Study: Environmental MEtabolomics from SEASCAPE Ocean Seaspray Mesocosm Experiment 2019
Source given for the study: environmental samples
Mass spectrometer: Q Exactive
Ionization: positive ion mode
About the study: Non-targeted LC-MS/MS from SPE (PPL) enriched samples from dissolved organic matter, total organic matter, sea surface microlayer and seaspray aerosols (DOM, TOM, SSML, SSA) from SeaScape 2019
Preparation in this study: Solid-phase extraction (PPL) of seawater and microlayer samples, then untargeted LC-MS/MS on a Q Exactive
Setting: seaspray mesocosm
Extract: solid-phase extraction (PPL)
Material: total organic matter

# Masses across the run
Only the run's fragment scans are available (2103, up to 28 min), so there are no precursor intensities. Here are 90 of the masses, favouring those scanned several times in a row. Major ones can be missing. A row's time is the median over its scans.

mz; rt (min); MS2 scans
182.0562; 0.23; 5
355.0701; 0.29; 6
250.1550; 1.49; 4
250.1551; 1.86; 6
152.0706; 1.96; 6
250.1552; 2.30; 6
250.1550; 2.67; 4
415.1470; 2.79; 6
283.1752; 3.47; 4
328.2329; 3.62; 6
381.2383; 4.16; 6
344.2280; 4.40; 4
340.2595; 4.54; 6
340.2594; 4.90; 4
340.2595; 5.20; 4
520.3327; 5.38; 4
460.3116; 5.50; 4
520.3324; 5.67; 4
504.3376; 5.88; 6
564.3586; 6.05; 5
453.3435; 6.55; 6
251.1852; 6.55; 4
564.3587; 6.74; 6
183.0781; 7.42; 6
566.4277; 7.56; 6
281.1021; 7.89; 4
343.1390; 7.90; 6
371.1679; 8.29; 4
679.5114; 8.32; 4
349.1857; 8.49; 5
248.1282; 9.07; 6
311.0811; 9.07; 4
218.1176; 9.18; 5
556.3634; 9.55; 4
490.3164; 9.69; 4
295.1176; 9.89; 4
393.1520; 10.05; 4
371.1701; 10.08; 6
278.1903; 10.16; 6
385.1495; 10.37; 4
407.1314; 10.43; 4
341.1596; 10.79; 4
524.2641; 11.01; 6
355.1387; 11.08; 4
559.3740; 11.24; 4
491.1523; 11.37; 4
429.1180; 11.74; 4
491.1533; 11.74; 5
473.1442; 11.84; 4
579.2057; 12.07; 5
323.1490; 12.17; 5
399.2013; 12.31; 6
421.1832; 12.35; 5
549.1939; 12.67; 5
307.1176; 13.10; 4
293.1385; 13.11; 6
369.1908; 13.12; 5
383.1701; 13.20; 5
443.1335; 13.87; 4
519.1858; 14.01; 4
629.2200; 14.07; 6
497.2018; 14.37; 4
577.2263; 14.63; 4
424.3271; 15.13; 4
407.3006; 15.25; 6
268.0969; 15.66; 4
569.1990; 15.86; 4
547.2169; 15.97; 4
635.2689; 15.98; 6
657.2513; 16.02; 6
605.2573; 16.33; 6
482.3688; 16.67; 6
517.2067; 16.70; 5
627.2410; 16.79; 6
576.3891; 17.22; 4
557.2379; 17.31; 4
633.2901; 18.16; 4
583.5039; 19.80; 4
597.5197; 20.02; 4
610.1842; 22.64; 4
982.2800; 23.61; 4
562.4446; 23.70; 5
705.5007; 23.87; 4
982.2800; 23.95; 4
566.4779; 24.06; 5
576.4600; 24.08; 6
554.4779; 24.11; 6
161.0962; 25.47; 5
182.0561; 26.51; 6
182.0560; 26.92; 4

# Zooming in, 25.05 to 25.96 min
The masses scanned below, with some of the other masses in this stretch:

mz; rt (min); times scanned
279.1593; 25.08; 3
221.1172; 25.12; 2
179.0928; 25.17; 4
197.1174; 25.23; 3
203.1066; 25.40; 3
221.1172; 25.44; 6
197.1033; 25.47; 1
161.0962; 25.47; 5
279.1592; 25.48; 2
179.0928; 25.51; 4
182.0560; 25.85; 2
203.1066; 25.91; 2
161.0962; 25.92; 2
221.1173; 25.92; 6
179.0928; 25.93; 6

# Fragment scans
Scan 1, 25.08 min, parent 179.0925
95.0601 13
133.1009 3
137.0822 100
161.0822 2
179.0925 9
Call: Ion formula C8H11N4O+; adduct and structure open.
Peaks:
95.0601 C5H7N2+ loss of C3H4N2O
137.0822 C6H9N4+ loss of C2H2O
179.0925 precursor

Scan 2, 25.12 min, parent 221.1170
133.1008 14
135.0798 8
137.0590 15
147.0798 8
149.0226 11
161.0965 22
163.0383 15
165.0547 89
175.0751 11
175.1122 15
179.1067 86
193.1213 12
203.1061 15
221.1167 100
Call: Ion formula C13H17O3+; adduct and structure open.
Peaks:
133.1008 C10H13+ loss of C3H4O3
135.0798 C9H11O+ loss of C4H6O2
137.0590 C8H9O2+ loss of C5H8O
147.0798 C10H11O+ loss of C3H6O2
149.0226 C8H5O3+ loss of C5H12
161.0965 C11H13O+ loss of C2H4O2
163.0383 C9H7O3+ loss of C4H10
165.0547 C9H9O3+ loss of C4H8
175.0751 C11H11O2+ loss of C2H6O
175.1122 C12H15O+ loss of CH2O2
179.1067 C11H15O2+ loss of C2H2O
193.1213 C12H17O2+ loss of CO
203.1061 C13H15O2+ loss of H2O
221.1167 precursor

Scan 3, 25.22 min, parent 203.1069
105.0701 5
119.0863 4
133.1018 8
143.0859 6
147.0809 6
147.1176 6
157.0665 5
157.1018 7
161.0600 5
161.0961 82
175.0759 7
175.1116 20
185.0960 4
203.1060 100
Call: Ion formula C13H15O2+; adduct and structure open.
Peaks:
105.0701 C8H9+ loss of C5H6O2
119.0863 C9H11+ loss of C4H4O2
133.1018 C10H13+ loss of C3H2O2
143.0859 C11H11+ loss of C2H4O2
147.0809 C10H11O+ loss of C3H4O
147.1176 C11H15+ loss of C2O2
157.1018 C12H13+ loss of CH2O2
161.0600 C10H9O2+ loss of C3H6
161.0961 C11H13O+ loss of C2H2O
175.0759 C11H11O2+ loss of C2H4
175.1116 C12H15O+ loss of CO
185.0960 C13H13O+ loss of H2O
203.1060 precursor

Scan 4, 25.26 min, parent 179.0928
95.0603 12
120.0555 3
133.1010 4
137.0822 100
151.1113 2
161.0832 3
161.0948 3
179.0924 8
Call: Ion formula C8H11N4O+; adduct and structure open.
Peaks:
95.0603 C5H7N2+ loss of C3H4N2O
137.0822 C6H9N4+ loss of C2H2O
179.0924 precursor

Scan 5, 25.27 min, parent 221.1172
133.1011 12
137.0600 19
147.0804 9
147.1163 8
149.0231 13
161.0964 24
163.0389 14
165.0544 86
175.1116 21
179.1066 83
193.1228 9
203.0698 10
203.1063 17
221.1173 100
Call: Ion formula C13H17O3+; adduct and structure open.
Peaks:
133.1011 C10H13+ loss of C3H4O3
137.0600 C8H9O2+ loss of C5H8O
147.0804 C10H11O+ loss of C3H6O2
147.1163 C11H15+ loss of C2H2O3
149.0231 C8H5O3+ loss of C5H12
161.0964 C11H13O+ loss of C2H4O2
163.0389 C9H7O3+ loss of C4H10
165.0544 C9H9O3+ loss of C4H8
175.1116 C12H15O+ loss of CH2O2
179.1066 C11H15O2+ loss of C2H2O
193.1228 C12H17O2+ loss of CO
203.1063 C13H15O2+ loss of H2O
221.1173 precursor

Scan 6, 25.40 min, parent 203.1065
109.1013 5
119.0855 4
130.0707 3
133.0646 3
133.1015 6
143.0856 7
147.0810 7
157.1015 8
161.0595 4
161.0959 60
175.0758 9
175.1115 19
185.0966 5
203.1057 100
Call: Ion formula C13H15O2+; adduct and structure open.
Peaks:
119.0855 C9H11+ loss of C4H4O2
133.0646 C9H9O+ loss of C4H6O
133.1015 C10H13+ loss of C3H2O2
143.0856 C11H11+ loss of C2H4O2
147.0810 C10H11O+ loss of C3H4O
157.1015 C12H13+ loss of CH2O2
161.0595 C10H9O2+ loss of C3H6
161.0959 C11H13O+ loss of C2H2O
175.0758 C11H11O2+ loss of C2H4
175.1115 C12H15O+ loss of CO
185.0966 C13H13O+ loss of H2O
203.1057 precursor

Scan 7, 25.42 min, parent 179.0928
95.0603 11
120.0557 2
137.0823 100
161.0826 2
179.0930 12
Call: Ion formula C8H11N4O+; adduct and structure open.
Peaks:
95.0603 C5H7N2+ loss of C3H4N2O
137.0823 C6H9N4+ loss of C2H2O
179.0930 precursor

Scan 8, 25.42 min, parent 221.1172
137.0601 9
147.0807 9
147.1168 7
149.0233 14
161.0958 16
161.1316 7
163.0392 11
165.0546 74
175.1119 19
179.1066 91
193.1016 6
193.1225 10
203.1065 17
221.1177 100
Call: Ion formula C13H17O3+; adduct and structure open.
Peaks:
137.0601 C8H9O2+ loss of C5H8O
147.0807 C10H11O+ loss of C3H6O2
147.1168 C11H15+ loss of C2H2O3
149.0233 C8H5O3+ loss of C5H12
161.0958 C11H13O+ loss of C2H4O2
163.0392 C9H7O3+ loss of C4H10
165.0546 C9H9O3+ loss of C4H8
175.1119 C12H15O+ loss of CH2O2
179.1066 C11H15O2+ loss of C2H2O
193.1225 C12H17O2+ loss of CO
203.1065 C13H15O2+ loss of H2O
221.1177 precursor

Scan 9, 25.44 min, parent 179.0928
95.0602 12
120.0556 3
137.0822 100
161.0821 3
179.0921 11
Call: Ion formula C8H11N4O+; adduct and structure open.
Peaks:
95.0602 C5H7N2+ loss of C3H4N2O
137.0822 C6H9N4+ loss of C2H2O
179.0921 precursor

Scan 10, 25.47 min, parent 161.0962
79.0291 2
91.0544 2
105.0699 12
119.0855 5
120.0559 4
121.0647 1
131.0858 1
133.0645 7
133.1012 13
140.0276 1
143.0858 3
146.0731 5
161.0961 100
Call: Ion formula C11H13O+; adduct and structure open.
Peaks:
91.0544 C7H7+ loss of C4H6O
105.0699 C8H9+ loss of C3H4O
119.0855 C9H11+ loss of C2H2O
120.0559 C8H8O+•
121.0647 C8H9O+ loss of C3H4
131.0858 C10H11+ loss of CH2O
133.0645 C9H9O+ loss of C2H4
133.1012 C10H13+ loss of CO
143.0858 C11H11+ loss of H2O
146.0731 C10H10O+•
161.0961 precursor

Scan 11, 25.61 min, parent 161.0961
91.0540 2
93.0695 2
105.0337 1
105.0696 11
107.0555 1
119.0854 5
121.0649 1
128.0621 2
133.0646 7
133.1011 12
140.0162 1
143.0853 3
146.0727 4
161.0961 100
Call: Ion formula C11H13O+; adduct and structure open.
Peaks:
91.0540 C7H7+ loss of C4H6O
93.0695 C7H9+ loss of C4H4O
105.0337 C7H5O+ loss of C4H8
105.0696 C8H9+ loss of C3H4O
119.0854 C9H11+ loss of C2H2O
121.0649 C8H9O+ loss of C3H4
128.0621 C10H8+•
133.0646 C9H9O+ loss of C2H4
133.1011 C10H13+ loss of CO
143.0853 C11H11+ loss of H2O
146.0727 C10H10O+•
161.0961 precursor

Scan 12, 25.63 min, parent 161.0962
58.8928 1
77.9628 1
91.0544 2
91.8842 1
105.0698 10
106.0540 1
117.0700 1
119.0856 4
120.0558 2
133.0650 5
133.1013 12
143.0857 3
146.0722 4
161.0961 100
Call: Ion formula C11H13O+; adduct and structure open.
Peaks:
91.0544 C7H7+ loss of C4H6O
105.0698 C8H9+ loss of C3H4O
117.0700 C9H9+ loss of C2H4O
119.0856 C9H11+ loss of C2H2O
120.0558 C8H8O+•
133.0650 C9H9O+ loss of C2H4
133.1013 C10H13+ loss of CO
143.0857 C11H11+ loss of H2O
146.0722 C10H10O+•
161.0961 precursor

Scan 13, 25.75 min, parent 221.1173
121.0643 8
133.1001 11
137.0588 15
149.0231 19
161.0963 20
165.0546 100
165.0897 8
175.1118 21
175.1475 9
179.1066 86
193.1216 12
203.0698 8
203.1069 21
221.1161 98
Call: Ion formula C13H17O3+; adduct and structure open.
Peaks:
121.0643 C8H9O+
133.1001 C10H13+ loss of C3H4O3
137.0588 C8H9O2+ loss of C5H8O
149.0231 C8H5O3+ loss of C5H12
161.0963 C11H13O+ loss of C2H4O2
165.0546 C9H9O3+ loss of C4H8
175.1118 C12H15O+ loss of CH2O2
179.1066 C11H15O2+ loss of C2H2O
193.1216 C12H17O2+ loss of CO
203.1069 C13H15O2+ loss of H2O
221.1161 precursor

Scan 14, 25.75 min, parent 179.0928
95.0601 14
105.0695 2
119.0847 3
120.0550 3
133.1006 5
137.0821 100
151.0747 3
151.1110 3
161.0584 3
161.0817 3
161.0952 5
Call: Ion formula C8H11N4O+; adduct and structure open.
Peaks:
95.0601 C5H7N2+ loss of C3H4N2O
137.0821 C6H9N4+ loss of C2H2O

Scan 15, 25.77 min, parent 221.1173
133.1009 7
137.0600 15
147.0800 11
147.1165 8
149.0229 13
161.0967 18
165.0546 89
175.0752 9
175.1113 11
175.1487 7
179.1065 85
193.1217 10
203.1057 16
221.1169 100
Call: Ion formula C13H17O3+; adduct and structure open.
Peaks:
133.1009 C10H13+ loss of C3H4O3
137.0600 C8H9O2+ loss of C5H8O
147.0800 C10H11O+ loss of C3H6O2
147.1165 C11H15+ loss of C2H2O3
149.0229 C8H5O3+ loss of C5H12
161.0967 C11H13O+ loss of C2H4O2
165.0546 C9H9O3+ loss of C4H8
175.0752 C11H11O2+ loss of C2H6O
175.1113 C12H15O+ loss of CH2O2
179.1065 C11H15O2+ loss of C2H2O
193.1217 C12H17O2+ loss of CO
203.1057 C13H15O2+ loss of H2O
221.1169 precursor

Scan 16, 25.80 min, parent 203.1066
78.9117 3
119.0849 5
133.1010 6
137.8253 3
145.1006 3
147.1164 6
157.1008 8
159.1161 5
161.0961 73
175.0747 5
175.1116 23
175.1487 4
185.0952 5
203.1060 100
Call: Ion formula C13H15O2+; adduct and structure open.
Peaks:
119.0849 C9H11+ loss of C4H4O2
133.1010 C10H13+ loss of C3H2O2
147.1164 C11H15+ loss of C2O2
157.1008 C12H13+ loss of CH2O2
159.1161 C12H15+ loss of CO2
161.0961 C11H13O+ loss of C2H2O
175.0747 C11H11O2+ loss of C2H4
175.1116 C12H15O+ loss of CO
185.0952 C13H13O+ loss of H2O
203.1060 precursor

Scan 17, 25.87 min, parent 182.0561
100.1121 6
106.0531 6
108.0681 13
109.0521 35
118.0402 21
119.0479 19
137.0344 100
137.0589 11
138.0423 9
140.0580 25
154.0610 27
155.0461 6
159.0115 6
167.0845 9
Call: C7H8N3O3+; most likely C7H7N3O3 as [M+H]+. No structure assigned. Class: Benzene and substituted derivatives.
Ranked candidates for C7H7N3O3 [M+H]+:
0.07 N-(4-nitroanilino)formamide, O=CNNc1ccc([N+](=O)[O-])cc1
0.05 N-(2-nitroanilino)formamide, O=CNNc1ccccc1[N+](=O)[O-]
0.88 none of these
Peaks:
108.0681 C6H8N2+•
109.0521 C6H7NO+•
118.0402 C6H4N3+ loss of CH2O2 + H2O
119.0479 C6H5N3+•
137.0344 C6H5N2O2+ loss of CH3NO
137.0589 C6H7N3O+•
140.0580 C6H8N2O2+•
154.0610 C6H8N3O2+ loss of CO

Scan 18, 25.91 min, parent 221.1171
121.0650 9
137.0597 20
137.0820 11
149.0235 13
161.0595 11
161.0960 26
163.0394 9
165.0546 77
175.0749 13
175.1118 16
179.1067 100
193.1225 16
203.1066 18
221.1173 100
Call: Ion formula C13H17O3+; adduct and structure open.
Peaks:
121.0650 C8H9O+
137.0597 C8H9O2+ loss of C5H8O
149.0235 C8H5O3+ loss of C5H12
161.0595 C10H9O2+ loss of C3H8O
161.0960 C11H13O+ loss of C2H4O2
163.0394 C9H7O3+ loss of C4H10
165.0546 C9H9O3+ loss of C4H8
175.0749 C11H11O2+ loss of C2H6O
175.1118 C12H15O+ loss of CH2O2
179.1067 C11H15O2+ loss of C2H2O
193.1225 C12H17O2+ loss of CO
203.1066 C13H15O2+ loss of H2O
221.1173 precursor

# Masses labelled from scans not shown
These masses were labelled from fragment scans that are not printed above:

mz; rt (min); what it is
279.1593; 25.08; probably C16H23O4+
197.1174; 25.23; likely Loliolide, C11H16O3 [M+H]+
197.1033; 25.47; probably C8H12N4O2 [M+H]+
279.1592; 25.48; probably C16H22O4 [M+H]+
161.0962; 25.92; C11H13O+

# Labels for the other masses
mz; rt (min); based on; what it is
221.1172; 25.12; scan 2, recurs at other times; C13H17O3+ (perhaps background, or a peak's tail)
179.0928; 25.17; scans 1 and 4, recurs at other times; C8H11N4O+ (perhaps background, or a peak's tail)
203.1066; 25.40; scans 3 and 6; C13H15O2+
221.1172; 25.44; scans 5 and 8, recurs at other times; C13H17O3+ (perhaps background, or a peak's tail)
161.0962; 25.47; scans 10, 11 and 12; C11H13O+
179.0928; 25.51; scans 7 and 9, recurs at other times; C8H11N4O+ (perhaps background, or a peak's tail)
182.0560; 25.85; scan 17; probably C7H7N3O3 [M+H]+
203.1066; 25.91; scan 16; C13H15O2+
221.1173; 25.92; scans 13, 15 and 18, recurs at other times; C13H17O3+ (perhaps background, or a peak's tail)
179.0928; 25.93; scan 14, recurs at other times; C8H11N4O+ (perhaps background, or a peak's tail)